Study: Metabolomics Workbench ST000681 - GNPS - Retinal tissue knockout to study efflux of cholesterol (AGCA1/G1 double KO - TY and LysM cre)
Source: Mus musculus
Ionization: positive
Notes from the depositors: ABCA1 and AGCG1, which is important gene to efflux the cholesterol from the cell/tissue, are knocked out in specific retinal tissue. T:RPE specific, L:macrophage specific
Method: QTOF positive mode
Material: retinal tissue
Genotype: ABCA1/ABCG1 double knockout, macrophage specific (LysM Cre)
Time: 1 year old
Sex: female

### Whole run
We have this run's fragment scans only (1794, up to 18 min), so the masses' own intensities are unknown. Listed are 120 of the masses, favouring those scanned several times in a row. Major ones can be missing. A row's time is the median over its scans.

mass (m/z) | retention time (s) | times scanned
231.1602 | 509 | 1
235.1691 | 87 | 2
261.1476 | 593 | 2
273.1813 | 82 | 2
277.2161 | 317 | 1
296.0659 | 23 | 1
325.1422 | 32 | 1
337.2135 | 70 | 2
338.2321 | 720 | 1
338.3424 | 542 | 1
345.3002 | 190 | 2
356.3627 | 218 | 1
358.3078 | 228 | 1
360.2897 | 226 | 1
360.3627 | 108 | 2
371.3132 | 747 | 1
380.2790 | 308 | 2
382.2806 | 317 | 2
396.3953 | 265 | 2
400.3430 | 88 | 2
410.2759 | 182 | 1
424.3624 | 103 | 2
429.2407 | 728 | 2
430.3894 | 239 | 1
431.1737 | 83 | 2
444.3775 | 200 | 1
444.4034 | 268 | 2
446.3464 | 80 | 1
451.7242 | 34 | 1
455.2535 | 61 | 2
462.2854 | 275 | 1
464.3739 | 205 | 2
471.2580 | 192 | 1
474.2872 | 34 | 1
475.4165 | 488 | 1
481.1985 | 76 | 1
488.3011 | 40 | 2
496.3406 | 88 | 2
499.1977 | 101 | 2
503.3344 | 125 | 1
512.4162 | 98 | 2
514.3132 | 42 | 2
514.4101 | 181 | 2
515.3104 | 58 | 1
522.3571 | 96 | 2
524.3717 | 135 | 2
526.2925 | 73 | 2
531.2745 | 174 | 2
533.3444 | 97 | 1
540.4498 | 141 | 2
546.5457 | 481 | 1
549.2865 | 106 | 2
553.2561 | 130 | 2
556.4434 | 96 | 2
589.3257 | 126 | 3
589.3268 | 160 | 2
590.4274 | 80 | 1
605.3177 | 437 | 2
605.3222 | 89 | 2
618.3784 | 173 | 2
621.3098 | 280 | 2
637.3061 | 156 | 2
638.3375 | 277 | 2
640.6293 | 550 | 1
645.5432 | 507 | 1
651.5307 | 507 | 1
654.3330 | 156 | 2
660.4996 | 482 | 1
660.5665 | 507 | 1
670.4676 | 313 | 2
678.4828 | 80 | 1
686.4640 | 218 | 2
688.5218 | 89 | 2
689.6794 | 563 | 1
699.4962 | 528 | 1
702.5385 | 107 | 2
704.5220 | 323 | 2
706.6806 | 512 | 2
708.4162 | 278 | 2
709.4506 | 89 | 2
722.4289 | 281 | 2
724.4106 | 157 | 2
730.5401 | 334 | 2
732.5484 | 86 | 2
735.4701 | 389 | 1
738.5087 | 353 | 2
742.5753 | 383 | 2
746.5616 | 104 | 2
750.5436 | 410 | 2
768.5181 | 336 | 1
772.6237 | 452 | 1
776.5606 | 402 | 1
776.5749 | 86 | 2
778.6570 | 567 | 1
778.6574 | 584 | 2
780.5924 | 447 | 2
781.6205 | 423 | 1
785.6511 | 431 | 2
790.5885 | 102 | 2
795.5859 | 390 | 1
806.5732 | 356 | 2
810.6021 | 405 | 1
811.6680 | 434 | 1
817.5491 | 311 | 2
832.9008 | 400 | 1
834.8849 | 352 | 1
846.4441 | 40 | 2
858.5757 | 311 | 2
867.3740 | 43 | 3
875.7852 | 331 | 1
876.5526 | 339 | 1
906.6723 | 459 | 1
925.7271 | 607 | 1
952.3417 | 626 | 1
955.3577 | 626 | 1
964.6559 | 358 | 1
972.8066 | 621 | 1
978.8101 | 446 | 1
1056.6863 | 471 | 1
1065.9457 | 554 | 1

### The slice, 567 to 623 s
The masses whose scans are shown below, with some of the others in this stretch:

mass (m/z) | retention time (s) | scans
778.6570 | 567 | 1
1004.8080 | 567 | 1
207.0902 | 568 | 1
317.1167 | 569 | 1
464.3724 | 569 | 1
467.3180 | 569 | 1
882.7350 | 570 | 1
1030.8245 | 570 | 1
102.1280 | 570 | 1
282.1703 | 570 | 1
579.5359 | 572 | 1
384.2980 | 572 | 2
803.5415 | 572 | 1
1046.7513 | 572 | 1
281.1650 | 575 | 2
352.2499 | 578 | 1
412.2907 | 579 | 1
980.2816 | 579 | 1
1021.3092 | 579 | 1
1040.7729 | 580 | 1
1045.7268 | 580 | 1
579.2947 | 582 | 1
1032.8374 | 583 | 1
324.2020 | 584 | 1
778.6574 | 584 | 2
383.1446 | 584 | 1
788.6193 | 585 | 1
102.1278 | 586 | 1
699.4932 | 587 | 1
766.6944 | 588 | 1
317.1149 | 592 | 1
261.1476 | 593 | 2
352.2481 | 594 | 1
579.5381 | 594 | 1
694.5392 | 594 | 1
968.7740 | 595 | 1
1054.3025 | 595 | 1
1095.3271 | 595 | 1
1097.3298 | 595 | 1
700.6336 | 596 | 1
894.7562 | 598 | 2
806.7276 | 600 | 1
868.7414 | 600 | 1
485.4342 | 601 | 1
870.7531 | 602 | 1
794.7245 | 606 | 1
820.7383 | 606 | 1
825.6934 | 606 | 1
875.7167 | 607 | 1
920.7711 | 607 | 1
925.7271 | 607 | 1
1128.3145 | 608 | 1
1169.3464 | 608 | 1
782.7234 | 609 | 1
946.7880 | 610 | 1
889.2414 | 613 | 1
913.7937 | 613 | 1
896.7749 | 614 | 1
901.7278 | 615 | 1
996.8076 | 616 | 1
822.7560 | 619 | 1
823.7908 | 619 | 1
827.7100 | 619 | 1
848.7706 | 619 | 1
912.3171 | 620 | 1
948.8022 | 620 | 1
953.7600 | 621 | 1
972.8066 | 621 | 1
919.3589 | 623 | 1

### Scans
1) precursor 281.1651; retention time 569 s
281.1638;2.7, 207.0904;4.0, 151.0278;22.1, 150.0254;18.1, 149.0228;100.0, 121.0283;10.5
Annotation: Tentatively Dibutyl phthalate, CCCCOC(=O)c1ccccc1C(=O)OCCCC or a related isomer (C16H22O4, [M+H]+). What was isolated is the M+2 isotope of that ion.

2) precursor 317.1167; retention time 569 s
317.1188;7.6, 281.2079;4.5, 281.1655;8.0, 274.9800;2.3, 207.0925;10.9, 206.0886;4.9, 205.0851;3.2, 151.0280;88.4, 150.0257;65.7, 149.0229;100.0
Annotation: [M+K]+ of C16H22O4; probably Dibutyl phthalate, CCCCOC(=O)c1ccccc1C(=O)OCCCC or a near isomer. Much of the strong signal is not assigned to this ion.

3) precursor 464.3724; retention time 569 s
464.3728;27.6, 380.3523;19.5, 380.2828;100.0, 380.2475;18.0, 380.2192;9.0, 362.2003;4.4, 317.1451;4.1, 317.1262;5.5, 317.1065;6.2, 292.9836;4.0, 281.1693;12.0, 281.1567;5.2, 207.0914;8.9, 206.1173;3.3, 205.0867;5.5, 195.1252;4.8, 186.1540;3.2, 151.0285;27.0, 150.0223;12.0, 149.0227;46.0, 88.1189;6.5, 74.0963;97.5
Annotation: Best ion formula, uncertain: C28H50NO4+. A better scan would help confirm this.

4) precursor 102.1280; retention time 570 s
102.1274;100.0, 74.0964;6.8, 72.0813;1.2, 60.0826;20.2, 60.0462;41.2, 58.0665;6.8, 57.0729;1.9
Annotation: Likely formula C6H15N ([M+H]+, ion C6H16N+).

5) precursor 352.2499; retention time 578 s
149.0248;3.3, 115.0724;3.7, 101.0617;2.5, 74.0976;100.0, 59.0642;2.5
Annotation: The ion is C20H34NO4+. A better scan would help confirm this.

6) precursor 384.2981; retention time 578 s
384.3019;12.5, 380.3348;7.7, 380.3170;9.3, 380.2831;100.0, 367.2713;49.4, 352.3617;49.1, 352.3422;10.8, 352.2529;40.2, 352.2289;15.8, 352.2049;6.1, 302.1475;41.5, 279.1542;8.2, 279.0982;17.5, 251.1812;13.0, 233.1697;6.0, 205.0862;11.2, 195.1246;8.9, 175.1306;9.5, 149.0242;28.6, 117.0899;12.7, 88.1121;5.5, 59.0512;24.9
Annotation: Precursor loses NH3 to 367.2713. Small ions: 88.1121 C5H14N+.

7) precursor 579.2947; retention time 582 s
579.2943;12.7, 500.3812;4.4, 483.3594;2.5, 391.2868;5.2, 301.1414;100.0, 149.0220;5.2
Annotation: Best ion formula, uncertain: C32H44NaO8+.
Fragment ions:
579.2943 precursor
301.1414 C16H22NaO4+

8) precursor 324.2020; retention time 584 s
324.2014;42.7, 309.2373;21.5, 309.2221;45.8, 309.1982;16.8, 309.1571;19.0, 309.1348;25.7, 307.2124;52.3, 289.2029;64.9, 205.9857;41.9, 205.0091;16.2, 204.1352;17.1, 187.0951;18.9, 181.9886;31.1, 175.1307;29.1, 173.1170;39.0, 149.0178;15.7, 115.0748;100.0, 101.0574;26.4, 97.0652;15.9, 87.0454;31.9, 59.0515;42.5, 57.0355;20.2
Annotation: Best ion formula, uncertain: C14H30NO7+. The call may need more than this one scan.

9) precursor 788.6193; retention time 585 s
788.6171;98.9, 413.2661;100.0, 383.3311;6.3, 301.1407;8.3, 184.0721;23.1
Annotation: The ion is C44H87NO8P+. Class: Glycerophospholipids.
Fragment ions:
788.6171 precursor
413.2661 C19H42O7P+
383.3311 C27H43O+
301.1407 C11H26O7P+

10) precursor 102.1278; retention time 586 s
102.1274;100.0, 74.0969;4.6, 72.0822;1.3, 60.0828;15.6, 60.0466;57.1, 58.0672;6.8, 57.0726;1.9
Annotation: Best ion formula, uncertain: C6H16N+.

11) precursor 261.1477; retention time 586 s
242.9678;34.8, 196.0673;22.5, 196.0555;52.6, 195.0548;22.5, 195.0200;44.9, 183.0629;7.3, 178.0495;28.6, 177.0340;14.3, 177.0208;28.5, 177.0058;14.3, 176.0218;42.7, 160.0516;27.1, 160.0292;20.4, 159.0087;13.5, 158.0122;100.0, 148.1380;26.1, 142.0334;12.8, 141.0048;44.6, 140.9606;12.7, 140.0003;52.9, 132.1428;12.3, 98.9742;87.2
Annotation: Best ion formula, uncertain: C16H21O3+. A better scan would help confirm this.

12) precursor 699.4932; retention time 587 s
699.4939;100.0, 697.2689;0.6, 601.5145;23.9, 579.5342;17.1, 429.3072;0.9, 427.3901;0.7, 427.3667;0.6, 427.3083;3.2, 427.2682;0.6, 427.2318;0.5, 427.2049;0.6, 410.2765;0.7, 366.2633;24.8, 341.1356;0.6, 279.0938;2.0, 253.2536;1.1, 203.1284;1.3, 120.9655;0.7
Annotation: Best ion formula, uncertain: C37H73NaO8P+. A better scan would help confirm this.
Fragment ions:
699.4939 precursor
601.5145 C37H70NaO4+
579.5342 C35H72NaO4+
253.2536 C17H33O+
203.1284 C10H19O4+

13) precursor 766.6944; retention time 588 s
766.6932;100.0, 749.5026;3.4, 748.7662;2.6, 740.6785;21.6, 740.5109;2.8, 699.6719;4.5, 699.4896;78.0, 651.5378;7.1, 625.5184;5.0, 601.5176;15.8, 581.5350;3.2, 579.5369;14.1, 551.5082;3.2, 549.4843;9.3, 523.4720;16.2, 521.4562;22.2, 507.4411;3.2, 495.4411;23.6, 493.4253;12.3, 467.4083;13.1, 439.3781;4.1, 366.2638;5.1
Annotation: The ion is C47H92NO6+. Class: Glycerolipids.
Fragment ions:
766.6932 precursor
740.6785 C45H90NO6+
579.5369 C37H71O4+
523.4720 C33H63O4+
521.4562 C33H61O4+
507.4411 C32H59O4+
495.4411 C31H59O4+
493.4253 C31H57O4+
467.4083 C29H55O4+
439.3781 C27H51O4+
366.2638 C21H36NO4+

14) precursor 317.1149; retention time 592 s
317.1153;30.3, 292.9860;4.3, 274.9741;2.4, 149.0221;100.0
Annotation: Best ion formula, uncertain: C19H18NaO3+.

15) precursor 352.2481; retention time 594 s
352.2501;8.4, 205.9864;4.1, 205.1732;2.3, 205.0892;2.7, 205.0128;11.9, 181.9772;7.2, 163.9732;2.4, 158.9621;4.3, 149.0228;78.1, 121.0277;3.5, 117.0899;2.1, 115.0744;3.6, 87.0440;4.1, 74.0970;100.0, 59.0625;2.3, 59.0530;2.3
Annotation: The ion is C20H34NO4+. A better scan would help confirm this.
Structure candidates for C20H30O4 [M+NH4]+, most likely first:
Dihexyl phthalate, CCCCCCOC(=O)c1ccccc1C(=O)OCCCCCC (0.09)
1-butyl 2-(6-methylheptyl) benzene-1,2-dicarboxylate, CCCCOC(=O)c1ccccc1C(=O)OCCCCCC(C)C (0.03)
not listed (0.88)
Fragment ions:
352.2501 precursor
149.0228 C8H5O3+
87.0440 C4H7O2+
74.0970 C4H12N+

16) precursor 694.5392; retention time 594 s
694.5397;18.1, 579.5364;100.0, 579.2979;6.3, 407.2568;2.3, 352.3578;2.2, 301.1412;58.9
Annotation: The ion is C37H77NO8P+.

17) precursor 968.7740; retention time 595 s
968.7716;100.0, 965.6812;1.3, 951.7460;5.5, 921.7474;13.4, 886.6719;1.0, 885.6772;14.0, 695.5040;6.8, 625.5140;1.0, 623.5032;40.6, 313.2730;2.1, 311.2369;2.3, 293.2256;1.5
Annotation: [M+NH4]+ of TG 60:12, C63H98O6 (rule-based lipid annotation). Only the total of carbons and double bonds is known.
Fragment ions:
968.7716 precursor
951.7460 C63H99O6+
695.5040 C47H67O4+
623.5032 C41H67O4+
313.2730 C19H37O3+
311.2369 C22H31O+

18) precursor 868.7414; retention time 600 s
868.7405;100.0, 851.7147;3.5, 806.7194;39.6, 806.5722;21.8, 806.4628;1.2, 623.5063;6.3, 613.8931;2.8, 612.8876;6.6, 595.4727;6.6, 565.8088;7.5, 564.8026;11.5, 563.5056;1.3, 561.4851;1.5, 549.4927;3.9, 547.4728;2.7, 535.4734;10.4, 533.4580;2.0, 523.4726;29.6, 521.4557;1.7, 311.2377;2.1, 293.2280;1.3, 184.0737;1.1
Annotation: The ion is C55H98NO6+.

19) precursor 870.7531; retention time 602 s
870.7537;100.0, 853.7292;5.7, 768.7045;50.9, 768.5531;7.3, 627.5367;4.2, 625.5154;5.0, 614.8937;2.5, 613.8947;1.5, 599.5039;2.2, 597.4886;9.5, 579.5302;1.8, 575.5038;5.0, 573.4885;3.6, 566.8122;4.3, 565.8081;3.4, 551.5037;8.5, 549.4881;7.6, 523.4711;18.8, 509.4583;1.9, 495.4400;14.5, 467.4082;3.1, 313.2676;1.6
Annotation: Best ion formula, uncertain: C55H100NO6+. Class: Glycerolipids.
Fragment ions:
870.7537 precursor
853.7292 C55H97O6+
627.5367 C41H71O4+
625.5154 C41H69O4+
599.5039 C39H67O4+
597.4886 C39H65O4+
575.5038 C37H67O4+
573.4885 C37H65O4+
551.5037 C35H67O4+
549.4881 C35H65O4+
523.4711 C33H63O4+
495.4400 C31H59O4+
467.4082 C29H55O4+

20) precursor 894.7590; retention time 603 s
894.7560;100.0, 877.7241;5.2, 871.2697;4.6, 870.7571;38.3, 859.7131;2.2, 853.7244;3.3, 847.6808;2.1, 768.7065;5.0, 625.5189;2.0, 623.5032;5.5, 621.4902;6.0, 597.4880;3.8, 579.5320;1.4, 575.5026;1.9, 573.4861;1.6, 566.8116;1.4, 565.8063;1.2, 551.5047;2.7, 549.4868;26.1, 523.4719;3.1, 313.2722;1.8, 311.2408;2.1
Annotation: The ion is C57H100NO6+. Class: Glycerolipids. A better scan would help confirm this.
Fragment ions:
894.7560 precursor
877.7241 C57H97O6+
859.7131 C57H95O5+
853.7244 C55H97O6+
768.7065 C47H94NO6+
625.5189 C41H69O4+
623.5032 C41H67O4+
621.4902 C41H65O4+
597.4880 C39H65O4+
575.5026 C37H67O4+
573.4861 C37H65O4+
551.5047 C35H67O4+
549.4868 C35H65O4+
523.4719 C33H63O4+
313.2722 C19H37O3+

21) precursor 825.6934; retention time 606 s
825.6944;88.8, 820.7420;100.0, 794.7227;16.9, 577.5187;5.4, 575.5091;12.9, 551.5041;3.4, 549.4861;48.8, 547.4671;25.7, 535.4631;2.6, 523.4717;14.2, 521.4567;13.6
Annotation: Best ion formula, uncertain: C51H94NaO6+.

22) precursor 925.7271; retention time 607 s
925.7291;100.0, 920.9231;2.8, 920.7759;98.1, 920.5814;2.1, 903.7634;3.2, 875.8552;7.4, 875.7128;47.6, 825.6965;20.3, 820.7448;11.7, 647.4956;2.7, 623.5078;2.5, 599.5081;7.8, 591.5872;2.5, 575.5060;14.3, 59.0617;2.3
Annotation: The ion is C59H98NaO6+. This ion alone may not settle the call.

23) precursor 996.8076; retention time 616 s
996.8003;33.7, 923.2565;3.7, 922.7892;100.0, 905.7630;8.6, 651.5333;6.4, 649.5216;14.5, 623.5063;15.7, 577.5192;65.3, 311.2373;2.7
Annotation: Best ion formula, uncertain: C65H106NO6+. A better scan would help confirm this.

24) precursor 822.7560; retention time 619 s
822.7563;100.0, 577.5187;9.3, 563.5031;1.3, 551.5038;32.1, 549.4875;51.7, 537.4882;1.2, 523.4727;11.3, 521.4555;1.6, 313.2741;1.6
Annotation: Level 3: TG 48:1 | C51H96O6 | [M+NH4]+. Only the total of carbons and double bonds is known.
Fragment ions:
822.7563 precursor
577.5187 C37H69O4+
551.5038 C35H67O4+
549.4875 C35H65O4+
523.4727 C33H63O4+

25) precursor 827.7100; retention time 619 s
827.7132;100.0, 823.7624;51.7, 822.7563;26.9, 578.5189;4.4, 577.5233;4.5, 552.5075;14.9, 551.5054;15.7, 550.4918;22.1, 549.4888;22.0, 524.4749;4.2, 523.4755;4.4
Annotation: Elutes with scan 24, and the two masses fit one molecule, C51H96O6, as [M+NH4]+ there and [M+Na]+ here. The ion is then C51H96NaO6+.

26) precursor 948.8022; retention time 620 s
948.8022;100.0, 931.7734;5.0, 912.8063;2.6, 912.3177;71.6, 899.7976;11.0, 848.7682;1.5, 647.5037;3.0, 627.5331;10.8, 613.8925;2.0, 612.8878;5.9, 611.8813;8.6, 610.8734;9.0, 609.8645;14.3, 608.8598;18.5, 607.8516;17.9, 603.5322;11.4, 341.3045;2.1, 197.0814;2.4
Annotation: The ion is C61H106NO6+.

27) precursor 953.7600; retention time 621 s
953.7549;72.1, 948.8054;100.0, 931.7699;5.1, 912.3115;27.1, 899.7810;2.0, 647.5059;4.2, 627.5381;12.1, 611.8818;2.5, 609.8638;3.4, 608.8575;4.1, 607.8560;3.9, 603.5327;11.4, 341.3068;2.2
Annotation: The ion is C61H102NaO6+. This ion alone may not settle the call. Much of the strong signal is not assigned to this ion.

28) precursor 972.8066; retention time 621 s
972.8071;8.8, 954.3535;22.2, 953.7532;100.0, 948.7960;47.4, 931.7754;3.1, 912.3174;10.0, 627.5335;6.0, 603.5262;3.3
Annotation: Best ion formula, uncertain: C63H106NO6+. A better scan would help confirm this. Much of the strong signal is not assigned to this ion.

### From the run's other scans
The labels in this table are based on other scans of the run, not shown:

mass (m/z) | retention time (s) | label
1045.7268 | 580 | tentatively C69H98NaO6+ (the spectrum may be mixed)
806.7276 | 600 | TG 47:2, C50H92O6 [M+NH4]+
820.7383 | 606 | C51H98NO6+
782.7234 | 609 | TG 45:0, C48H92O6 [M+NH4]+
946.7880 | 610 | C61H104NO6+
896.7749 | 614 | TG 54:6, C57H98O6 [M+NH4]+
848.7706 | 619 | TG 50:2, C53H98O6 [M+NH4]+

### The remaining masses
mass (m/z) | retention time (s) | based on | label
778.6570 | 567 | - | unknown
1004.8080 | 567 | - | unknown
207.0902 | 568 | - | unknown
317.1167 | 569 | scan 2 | likely Dibutyl phthalate or an isomer, C16H22O4 [M+K]+ (the spectrum may be mixed), usually a lab contaminant
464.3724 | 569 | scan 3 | tentatively C28H50NO4+
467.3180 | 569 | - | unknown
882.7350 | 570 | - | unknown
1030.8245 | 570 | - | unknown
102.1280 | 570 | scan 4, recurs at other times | probably C6H15N [M+H]+ (perhaps background, or a peak's tail)
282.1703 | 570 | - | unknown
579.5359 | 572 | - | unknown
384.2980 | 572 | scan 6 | unknown
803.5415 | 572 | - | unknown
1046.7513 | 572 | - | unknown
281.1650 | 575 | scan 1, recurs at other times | perhaps an isotope peak of C16H23O4+ (perhaps background, or a peak's tail)
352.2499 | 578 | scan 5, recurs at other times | probably C20H34NO4+ (perhaps background, or a peak's tail)
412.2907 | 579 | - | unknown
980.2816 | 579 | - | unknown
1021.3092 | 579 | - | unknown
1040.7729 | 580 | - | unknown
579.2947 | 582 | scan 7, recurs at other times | tentatively C32H44NaO8+ (perhaps background, or a peak's tail)
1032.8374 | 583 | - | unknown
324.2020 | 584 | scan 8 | tentatively C14H30NO7+
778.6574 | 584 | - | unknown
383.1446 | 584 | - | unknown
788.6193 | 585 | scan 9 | C44H87NO8P+
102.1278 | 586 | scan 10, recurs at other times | tentatively C6H16N+ (perhaps background, or a peak's tail)
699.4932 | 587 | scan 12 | tentatively C37H73NaO8P+
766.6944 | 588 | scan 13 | C47H92NO6+
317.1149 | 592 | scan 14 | tentatively C19H18NaO3+
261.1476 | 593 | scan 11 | tentatively C16H21O3+
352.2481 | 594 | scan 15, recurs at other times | probably C20H34NO4+ (perhaps background, or a peak's tail)
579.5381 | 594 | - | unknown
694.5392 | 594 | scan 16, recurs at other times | probably C37H77NO8P+ (perhaps background, or a peak's tail)
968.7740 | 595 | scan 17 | TG 60:12, C63H98O6 [M+NH4]+
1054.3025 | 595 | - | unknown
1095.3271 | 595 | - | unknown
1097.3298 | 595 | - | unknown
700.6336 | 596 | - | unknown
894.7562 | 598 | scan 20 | probably C57H100NO6+
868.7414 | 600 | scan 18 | probably C55H98NO6+
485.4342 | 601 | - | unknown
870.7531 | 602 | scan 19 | tentatively C55H100NO6+
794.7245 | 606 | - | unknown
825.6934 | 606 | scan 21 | tentatively C51H94NaO6+
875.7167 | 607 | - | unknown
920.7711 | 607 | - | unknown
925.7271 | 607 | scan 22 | probably C59H98NaO6+
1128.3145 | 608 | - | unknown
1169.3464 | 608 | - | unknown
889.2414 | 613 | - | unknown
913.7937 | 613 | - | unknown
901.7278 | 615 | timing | probably [M+Na]+ of the molecule that gives 896.7749 (TG 54:6)
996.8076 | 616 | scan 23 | tentatively C65H106NO6+
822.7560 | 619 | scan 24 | TG 48:1, C51H96O6 [M+NH4]+
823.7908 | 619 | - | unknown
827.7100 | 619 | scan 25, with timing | probably [M+Na]+ of the molecule that gives 822.7560 (TG 48:1)
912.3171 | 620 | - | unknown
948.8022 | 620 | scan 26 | probably C61H106NO6+
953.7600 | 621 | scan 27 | probably C61H102NaO6+ (the spectrum may be mixed)
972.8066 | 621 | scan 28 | tentatively C63H106NO6+ (the spectrum may be mixed)
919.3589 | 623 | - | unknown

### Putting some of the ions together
- At 614 s, 2 masses probably come from one molecule, TG 54:6 (C57H98O6): 896.7749 [M+NH4]+ and 901.7278 [M+Na]+.
- At 619 s, 2 masses probably come from one molecule, TG 48:1 (C51H96O6): 822.7560 [M+NH4]+ and 827.7100 [M+Na]+.